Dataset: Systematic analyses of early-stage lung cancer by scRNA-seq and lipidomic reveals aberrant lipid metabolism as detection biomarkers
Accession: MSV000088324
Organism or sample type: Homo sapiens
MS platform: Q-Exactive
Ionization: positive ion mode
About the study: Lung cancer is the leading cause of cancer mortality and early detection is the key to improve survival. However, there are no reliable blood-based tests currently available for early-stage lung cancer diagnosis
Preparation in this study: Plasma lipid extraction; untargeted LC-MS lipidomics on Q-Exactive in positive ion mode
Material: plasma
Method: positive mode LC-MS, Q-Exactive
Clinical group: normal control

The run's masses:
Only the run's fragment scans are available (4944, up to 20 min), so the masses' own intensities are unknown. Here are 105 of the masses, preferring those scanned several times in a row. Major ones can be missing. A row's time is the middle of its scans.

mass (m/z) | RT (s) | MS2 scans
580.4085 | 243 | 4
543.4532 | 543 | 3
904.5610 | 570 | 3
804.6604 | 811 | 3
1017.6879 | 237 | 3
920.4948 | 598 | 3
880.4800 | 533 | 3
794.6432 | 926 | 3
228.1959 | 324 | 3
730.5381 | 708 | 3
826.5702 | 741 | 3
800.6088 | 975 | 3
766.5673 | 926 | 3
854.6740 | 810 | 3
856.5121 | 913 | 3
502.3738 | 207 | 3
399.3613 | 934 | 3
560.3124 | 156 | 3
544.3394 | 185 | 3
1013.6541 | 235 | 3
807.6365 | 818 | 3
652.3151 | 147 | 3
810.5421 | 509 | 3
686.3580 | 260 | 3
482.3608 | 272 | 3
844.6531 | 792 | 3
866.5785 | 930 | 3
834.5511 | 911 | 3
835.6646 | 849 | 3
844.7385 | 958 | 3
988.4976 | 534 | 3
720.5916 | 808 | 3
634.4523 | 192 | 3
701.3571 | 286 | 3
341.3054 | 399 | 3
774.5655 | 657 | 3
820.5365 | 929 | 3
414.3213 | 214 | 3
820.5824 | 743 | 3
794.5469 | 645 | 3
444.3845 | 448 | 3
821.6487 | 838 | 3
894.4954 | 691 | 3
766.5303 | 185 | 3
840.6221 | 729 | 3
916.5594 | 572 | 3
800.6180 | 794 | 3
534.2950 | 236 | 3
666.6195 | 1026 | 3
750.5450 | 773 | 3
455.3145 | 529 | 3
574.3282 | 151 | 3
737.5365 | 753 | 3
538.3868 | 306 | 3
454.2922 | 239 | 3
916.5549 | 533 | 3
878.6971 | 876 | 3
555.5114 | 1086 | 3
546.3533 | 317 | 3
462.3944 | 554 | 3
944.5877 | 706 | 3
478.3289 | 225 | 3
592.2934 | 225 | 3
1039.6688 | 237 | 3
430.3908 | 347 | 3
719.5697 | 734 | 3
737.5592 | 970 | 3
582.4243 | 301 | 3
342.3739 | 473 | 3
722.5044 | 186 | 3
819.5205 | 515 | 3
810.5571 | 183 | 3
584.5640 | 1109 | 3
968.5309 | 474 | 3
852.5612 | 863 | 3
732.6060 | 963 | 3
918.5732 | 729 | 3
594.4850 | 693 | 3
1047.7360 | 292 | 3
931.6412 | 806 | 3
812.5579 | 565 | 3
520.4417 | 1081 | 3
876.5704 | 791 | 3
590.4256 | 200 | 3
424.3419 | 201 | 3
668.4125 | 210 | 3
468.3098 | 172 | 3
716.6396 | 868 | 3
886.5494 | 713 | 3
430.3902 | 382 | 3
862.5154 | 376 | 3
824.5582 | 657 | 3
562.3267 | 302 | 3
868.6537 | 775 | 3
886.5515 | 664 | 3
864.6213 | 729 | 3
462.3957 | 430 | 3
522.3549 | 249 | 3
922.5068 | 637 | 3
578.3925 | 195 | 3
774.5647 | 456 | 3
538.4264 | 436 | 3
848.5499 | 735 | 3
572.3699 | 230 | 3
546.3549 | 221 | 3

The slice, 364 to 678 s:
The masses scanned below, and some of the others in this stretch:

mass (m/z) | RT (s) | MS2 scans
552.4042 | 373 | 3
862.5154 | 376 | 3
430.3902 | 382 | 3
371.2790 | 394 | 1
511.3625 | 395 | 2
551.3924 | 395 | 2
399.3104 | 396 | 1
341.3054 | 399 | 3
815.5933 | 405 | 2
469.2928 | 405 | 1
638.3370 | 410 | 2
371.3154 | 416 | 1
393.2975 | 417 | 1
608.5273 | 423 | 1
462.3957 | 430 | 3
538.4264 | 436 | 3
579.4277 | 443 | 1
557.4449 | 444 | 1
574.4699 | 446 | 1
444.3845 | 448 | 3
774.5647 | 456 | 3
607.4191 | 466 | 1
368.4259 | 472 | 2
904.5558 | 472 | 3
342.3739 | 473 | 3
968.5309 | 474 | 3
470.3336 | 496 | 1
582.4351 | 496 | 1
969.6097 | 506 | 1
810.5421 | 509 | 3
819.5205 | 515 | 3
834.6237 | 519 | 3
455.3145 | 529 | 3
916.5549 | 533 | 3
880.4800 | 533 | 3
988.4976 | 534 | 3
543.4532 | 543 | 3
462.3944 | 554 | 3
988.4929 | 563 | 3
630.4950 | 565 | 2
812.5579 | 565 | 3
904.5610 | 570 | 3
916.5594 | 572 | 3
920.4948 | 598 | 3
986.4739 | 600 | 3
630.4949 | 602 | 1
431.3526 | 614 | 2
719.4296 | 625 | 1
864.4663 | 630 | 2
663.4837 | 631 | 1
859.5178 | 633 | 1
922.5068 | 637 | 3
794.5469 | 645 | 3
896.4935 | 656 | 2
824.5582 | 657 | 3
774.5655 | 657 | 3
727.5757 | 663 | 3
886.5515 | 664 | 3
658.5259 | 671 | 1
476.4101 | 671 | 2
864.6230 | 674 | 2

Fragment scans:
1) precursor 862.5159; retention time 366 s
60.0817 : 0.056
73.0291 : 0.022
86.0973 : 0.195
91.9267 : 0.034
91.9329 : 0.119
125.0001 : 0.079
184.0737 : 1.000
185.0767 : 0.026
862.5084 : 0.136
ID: Low-mass fragments fit 86.0973 C5H12N+, 60.0817 C3H10N+.

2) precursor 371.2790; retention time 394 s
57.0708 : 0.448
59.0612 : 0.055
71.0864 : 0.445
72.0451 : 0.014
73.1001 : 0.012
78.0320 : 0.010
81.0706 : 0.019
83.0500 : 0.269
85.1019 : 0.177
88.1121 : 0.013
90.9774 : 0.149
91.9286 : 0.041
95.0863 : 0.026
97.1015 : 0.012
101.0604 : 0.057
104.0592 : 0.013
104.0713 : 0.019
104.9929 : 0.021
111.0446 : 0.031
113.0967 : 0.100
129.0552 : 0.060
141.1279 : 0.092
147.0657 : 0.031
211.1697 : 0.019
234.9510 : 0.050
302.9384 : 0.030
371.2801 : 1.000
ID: Low-mass fragments fit 95.0863 C7H11+, 85.1019 C6H13+, 71.0864 C5H11+, 59.0612 C2H7N2+, 57.0708 C4H9+. Ranked ion formulas (unconfirmed): C21H39O5+ 0.46.

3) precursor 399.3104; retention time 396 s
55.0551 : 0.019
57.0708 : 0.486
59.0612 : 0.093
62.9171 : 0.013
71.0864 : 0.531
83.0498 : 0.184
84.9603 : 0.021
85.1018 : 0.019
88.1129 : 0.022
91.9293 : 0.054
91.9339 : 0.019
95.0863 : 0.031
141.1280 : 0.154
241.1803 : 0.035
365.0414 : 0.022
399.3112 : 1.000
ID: Ranked ion formulas (unconfirmed): C23H43O5+ 0.78. If right, neutral C23H42O5, [M+H]+. Assuming C23H43O5+: fragment formulas: 241.1803 C14H25O3+, 141.1280 C9H17O+, 95.0863 C7H11+, 83.0498 C5H7O+, 71.0864 C5H11+, 57.0708 C4H9+.

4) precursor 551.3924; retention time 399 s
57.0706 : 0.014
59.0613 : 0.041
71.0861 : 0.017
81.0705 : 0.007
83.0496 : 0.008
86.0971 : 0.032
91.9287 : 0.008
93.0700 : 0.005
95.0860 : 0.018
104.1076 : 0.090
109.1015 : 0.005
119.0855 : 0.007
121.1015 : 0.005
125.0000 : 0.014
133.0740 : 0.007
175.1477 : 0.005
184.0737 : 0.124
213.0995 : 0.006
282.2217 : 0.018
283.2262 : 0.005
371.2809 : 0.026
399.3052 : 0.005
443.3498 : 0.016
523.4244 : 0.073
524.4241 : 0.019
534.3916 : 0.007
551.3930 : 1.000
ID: Low-mass fragments fit 104.1076 C5H14NO+, 95.0860 C7H11+, 86.0971 C5H12N+, 81.0705 C6H9+, 71.0861 C5H11+, 59.0613 C2H7N2+, 57.0706 C4H9+.

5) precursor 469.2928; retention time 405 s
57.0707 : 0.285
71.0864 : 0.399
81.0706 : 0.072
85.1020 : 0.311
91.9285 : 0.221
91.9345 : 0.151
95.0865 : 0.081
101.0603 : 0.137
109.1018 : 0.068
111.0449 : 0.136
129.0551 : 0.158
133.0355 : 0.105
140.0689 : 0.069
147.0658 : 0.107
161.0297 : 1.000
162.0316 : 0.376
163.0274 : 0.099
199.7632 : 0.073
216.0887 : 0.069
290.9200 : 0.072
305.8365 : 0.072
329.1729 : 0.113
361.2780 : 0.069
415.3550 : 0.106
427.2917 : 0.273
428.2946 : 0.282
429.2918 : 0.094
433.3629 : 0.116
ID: Best ion formula, uncertain: C24H46KO6+. Another ion of the same compound would help confirm this.

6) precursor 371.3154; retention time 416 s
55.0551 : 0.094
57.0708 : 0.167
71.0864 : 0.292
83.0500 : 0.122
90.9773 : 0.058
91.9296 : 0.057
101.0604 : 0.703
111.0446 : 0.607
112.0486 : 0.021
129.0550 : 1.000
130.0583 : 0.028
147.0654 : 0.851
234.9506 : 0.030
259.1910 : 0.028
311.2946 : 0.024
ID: [M+H]+, C22H42O4, CCCCC(CC)COC(=O)CCCCC(=O)OCC(CC)CCCC, Di(2-ethylhexyl) adipate [level 2]. (Lipids and lipid-like molecules / Fatty Acyls).
Peak assignments:
  55.0551: C4H7+
  57.0708: C4H9+ (piece *CCCC)
  71.0864: C5H11+
  83.0500: C5H7O+
  101.0604: C5H9O2+
  111.0446: C6H7O2+
  129.0550: C6H9O3+
  147.0654: C6H11O4+
  259.1910: C14H27O4+ (piece *OC(=O)CCCCC(=O)OCC(CC)CCCC)

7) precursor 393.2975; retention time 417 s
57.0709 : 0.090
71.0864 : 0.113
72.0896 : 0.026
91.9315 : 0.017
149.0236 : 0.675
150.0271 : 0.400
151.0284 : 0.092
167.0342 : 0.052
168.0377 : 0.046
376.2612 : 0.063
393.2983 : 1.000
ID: Comes out with scan 6, and the two masses fit one molecule, C22H42O4, as [M+H]+ there and [M+Na]+ here. The ion is then C22H42NaO4+.

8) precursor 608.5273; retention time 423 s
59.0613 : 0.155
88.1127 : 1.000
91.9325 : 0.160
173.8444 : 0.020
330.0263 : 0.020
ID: Best ion formula, uncertain: C37H70NO5+. Estimated probability 0.65.

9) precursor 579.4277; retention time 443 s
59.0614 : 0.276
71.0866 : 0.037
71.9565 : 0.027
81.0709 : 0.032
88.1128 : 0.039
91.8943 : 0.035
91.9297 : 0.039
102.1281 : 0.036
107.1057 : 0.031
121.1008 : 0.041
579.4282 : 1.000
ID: Low-mass fragments fit 102.1281 C6H16N+, 88.1128 C5H14N+, 81.0709 C6H9+, 71.0866 C5H11+, 59.0614 C2H7N2+.

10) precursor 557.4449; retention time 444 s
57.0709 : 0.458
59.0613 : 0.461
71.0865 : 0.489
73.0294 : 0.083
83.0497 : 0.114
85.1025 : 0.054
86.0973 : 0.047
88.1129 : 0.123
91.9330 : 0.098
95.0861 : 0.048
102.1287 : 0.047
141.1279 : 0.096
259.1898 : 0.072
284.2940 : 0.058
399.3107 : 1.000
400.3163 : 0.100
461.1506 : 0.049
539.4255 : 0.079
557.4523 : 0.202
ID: Low-mass fragments fit 88.1129 C5H14N+, 85.1025 C6H13+, 73.0294 C3H5O2+, 71.0865 C5H11+, 59.0613 C2H7N2+, 57.0709 C4H9+.

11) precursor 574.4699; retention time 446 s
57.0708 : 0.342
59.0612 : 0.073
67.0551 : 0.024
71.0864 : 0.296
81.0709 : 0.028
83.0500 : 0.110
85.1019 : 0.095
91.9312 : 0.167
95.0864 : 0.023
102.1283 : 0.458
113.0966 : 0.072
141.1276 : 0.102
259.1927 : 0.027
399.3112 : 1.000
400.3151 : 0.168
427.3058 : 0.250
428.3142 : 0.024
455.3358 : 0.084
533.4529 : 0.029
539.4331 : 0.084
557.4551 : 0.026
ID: Best ion formula, uncertain: C32H64NO7+. Estimated probability 0.55.
Peak assignments:
  57.0708: C4H9+
  71.0864: C5H11+
  83.0500: C5H7O+
  85.1019: C6H13+
  102.1283: C6H16N+
  113.0966: C7H13O+
  141.1276: C9H17O+
  399.3112: C23H43O5+
  539.4331: C32H59O6+ loss of H2O + NH3

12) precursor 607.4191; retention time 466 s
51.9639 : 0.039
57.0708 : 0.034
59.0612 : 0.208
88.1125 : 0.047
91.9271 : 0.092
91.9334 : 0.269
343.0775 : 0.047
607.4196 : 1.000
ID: Best ion formula, uncertain: C35H59O8+. Another ion of the same compound would help confirm this.

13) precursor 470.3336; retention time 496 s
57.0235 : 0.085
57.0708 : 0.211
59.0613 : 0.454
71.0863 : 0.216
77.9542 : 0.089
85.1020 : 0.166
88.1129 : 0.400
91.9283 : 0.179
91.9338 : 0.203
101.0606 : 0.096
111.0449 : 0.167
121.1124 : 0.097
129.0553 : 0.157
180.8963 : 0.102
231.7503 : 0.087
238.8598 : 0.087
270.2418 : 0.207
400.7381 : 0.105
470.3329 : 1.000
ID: Low-mass fragments fit 88.1129 C5H14N+, 85.1020 C6H13+, 71.0863 C5H11+, 59.0613 C2H7N2+, 57.0708 C4H9+.

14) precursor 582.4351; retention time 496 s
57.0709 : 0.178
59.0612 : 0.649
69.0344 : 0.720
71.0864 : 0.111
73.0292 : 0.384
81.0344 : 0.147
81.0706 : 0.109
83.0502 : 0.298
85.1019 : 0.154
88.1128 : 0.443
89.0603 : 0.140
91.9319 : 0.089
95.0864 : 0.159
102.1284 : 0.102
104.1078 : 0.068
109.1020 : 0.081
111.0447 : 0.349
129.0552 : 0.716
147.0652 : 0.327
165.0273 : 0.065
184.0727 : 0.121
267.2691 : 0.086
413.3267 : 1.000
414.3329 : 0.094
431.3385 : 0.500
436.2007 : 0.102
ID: Best ion formula, uncertain: C33H60NO7+. Estimated probability 0.50.
Peak assignments:
  57.0709: C4H9+
  69.0344: C4H5O+
  71.0864: C5H11+
  73.0292: C3H5O2+
  81.0344: C5H5O+
  81.0706: C6H9+
  83.0502: C5H7O+
  85.1019: C6H13+
  95.0864: C7H11+
  109.1020: C8H13+
  111.0447: C6H7O2+
  129.0552: C6H9O3+
  147.0652: C6H11O4+
  267.2691: C18H35O+
  413.3267: C24H45O5+
  431.3385: C24H47O6+

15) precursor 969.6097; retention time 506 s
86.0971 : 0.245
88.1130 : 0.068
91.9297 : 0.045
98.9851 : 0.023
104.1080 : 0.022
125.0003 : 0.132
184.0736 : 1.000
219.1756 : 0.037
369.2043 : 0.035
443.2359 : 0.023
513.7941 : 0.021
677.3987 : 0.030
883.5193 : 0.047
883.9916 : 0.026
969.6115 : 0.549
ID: Low-mass fragments fit 88.1130 C5H14N+, 86.0971 C5H12N+.

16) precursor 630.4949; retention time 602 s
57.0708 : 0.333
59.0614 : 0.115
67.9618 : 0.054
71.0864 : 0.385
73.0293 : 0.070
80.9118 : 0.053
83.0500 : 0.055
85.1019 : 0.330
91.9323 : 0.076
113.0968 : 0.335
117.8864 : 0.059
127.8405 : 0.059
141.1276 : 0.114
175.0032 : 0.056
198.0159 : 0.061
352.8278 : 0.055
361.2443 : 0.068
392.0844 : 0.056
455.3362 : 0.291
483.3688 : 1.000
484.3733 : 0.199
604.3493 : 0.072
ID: C35H68NO8+; most likely C35H64O8 as [M+NH4]+. No structure assigned. Estimated probability 0.94.
Ranked candidates for C35H64O8 [M+NH4]+:
  CCCCCCCCC(=O)OCC(COC(=O)CCCC)(COC(=O)CCCCCC)COC(=O)CCCCCCCC (in silico): 17%
  not listed: 83%
Peak assignments:
  57.0708: C4H9+
  71.0864: C5H11+
  73.0293: C3H5O2+
  83.0500: C5H7O+
  85.1019: C6H13+
  113.0968: C7H13O+
  141.1276: C9H17O+
  455.3362: C26H47O6+
  483.3688: C28H51O6+

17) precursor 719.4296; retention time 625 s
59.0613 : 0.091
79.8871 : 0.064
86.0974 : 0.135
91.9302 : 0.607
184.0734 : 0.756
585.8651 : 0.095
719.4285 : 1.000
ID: Low-mass fragments fit 86.0974 C5H12N+, 59.0613 C2H7N2+.

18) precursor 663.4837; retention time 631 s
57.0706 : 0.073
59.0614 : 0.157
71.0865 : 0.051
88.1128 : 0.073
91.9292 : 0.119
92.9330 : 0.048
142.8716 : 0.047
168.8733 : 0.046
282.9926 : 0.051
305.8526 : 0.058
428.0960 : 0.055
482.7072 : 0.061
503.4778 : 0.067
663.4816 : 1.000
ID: Ion formula C37H68NaO8+; adduct and structure open. Another ion of the same compound would help confirm this.

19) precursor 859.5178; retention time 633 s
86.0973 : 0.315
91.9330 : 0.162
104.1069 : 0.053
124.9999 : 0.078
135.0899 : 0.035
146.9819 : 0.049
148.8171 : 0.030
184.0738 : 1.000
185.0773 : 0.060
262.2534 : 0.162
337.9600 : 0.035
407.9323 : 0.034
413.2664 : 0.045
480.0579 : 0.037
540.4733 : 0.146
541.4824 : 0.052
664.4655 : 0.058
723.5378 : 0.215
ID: Low-mass fragments fit 104.1069 C5H14NO+, 86.0973 C5H12N+.

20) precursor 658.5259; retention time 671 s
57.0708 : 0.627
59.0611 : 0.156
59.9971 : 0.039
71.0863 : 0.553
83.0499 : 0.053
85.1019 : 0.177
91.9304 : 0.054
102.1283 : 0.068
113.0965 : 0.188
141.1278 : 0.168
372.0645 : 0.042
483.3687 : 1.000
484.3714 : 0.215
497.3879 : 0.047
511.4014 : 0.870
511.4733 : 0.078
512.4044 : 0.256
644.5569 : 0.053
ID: C37H72NO8+; most likely C37H68O8 as [M+NH4]+. No structure assigned. Estimated probability 0.94.
Ranked candidates for C37H68O8 [M+NH4]+:
  CCCCC(CC)C(=O)OCC(COC(=O)C(CC)CCCC)(COC(=O)C(CC)CCCC)COC(=O)C(CC)CCCC: 11%
  [2,2-bis(heptanoyloxymethyl)-3-nonanoyloxypropyl] nonanoate, CCCCCCCCC(=O)OCC(COC(=O)CCCCCC)(COC(=O)CCCCCC)COC(=O)CCCCCCCC: 10%
  CCCCCCCCC(=O)OCC(COC(=O)CCCC)(COC(=O)CCCCCCCC)COC(=O)CCCCCCCC (in silico): 6%
  not listed: 73%
Peak assignments:
  57.0708: C4H9+
  71.0863: C5H11+
  83.0499: C5H7O+
  85.1019: C6H13+
  113.0965: C7H13O+
  141.1278: C9H17O+
  483.3687: C28H51O6+
  497.3879: C29H53O6+
  511.4014: C30H55O6+
  511.4733: C32H63O4+

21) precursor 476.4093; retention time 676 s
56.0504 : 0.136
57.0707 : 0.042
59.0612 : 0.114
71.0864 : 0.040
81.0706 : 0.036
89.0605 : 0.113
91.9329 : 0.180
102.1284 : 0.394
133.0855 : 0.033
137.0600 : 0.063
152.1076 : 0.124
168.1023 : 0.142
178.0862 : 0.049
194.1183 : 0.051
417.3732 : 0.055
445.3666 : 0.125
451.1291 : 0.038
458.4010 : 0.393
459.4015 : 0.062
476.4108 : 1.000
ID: [M+H]+ of C30H53NO3; a weak lead is CCCCCCNC(=O)CCC(C)C1CCC2C3C(O)CC4CC(O)CCC4(C)C3CCC12C or something close to it. Estimated probability 0.60.
Ranked candidates for C30H53NO3 [M+H]+:
  CCCCCCNC(=O)CCC(C)C1CCC2C3C(O)CC4CC(O)CCC4(C)C3CCC12C: 30%
  CCCCCCNC(=O)CCC(C)C1CCC2C3CC(O)C4CC(O)CCC4(C)C3CCC12C (in silico): 5%
  not listed: 65%
Peak assignments:
  56.0504: C3H6N+
  57.0707: C4H9+
  71.0864: C5H11+
  81.0706: C6H9+
  102.1284: C6H16N+
  137.0600: C8H9O2+
  152.1076: C9H14NO+
  168.1023: C9H14NO2+
  178.0862: C10H12NO2+
  194.1183: C11H16NO2+
  417.3732: C28H49O2+ loss of C2H5NO
  445.3666: C29H49O3+ loss of CH5N
  458.4010: C30H52NO2+ loss of H2O
  476.4108: C30H54NO3+ (precursor)

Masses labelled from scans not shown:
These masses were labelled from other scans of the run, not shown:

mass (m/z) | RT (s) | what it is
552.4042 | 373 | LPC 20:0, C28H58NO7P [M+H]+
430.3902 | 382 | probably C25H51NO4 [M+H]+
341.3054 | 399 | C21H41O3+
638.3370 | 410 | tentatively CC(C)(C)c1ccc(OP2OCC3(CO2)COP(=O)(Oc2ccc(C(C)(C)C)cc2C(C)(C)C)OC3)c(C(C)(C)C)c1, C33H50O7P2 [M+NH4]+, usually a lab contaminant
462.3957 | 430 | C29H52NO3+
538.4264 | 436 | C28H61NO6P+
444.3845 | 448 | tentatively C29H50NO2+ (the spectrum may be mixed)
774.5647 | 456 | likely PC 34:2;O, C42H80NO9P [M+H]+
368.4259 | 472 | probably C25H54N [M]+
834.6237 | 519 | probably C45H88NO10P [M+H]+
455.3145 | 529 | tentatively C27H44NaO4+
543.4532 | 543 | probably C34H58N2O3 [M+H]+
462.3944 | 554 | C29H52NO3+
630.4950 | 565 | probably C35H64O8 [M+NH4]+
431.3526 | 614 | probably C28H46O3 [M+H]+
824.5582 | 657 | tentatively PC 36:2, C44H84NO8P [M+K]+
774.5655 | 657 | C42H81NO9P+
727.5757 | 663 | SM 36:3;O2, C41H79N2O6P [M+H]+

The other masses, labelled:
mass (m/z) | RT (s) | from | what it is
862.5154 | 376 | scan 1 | unknown
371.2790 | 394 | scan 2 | unknown
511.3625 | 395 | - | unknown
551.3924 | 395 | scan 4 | unknown
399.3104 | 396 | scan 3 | unknown
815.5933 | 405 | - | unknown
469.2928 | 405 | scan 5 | tentatively C24H46KO6+
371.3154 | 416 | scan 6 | putatively Di(2-ethylhexyl) adipate, C22H42O4 [M+H]+, usually a lab contaminant
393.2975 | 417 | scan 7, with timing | probably [M+Na]+ of the molecule that gives 371.3154 (putatively Di(2-ethylhexyl) adipate), usually a lab contaminant
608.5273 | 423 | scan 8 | tentatively C37H70NO5+
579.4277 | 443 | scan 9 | unknown
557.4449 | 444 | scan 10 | unknown
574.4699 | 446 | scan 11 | tentatively C32H64NO7+
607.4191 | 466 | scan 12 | tentatively C35H59O8+
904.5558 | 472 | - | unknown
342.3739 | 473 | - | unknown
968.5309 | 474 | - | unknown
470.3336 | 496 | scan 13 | unknown
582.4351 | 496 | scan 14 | tentatively C33H60NO7+
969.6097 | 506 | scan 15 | unknown
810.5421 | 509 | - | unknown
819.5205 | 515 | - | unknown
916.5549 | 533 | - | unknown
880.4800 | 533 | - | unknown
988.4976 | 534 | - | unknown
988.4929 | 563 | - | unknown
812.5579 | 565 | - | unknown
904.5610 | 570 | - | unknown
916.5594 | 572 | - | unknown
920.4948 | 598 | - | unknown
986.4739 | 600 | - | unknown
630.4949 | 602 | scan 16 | probably C35H64O8 [M+NH4]+
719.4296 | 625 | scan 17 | unknown
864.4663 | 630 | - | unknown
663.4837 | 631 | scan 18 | probably C37H68NaO8+
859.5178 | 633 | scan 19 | unknown
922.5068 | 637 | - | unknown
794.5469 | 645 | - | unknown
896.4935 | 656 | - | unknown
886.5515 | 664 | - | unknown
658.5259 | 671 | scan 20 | probably C37H68O8 [M+NH4]+
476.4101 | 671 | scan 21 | tentatively CCCCCCNC(=O)CCC(C)C1CCC2C3C(O)CC4CC(O)CCC4(C)C3CCC12C or an isomer, C30H53NO3 [M+H]+
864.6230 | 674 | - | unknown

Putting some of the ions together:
- At 416 s, 2 masses probably come from one molecule, putatively Di(2-ethylhexyl) adipate (C22H42O4), usually a lab contaminant: 371.3154 [M+H]+ and 393.2975 [M+Na]+.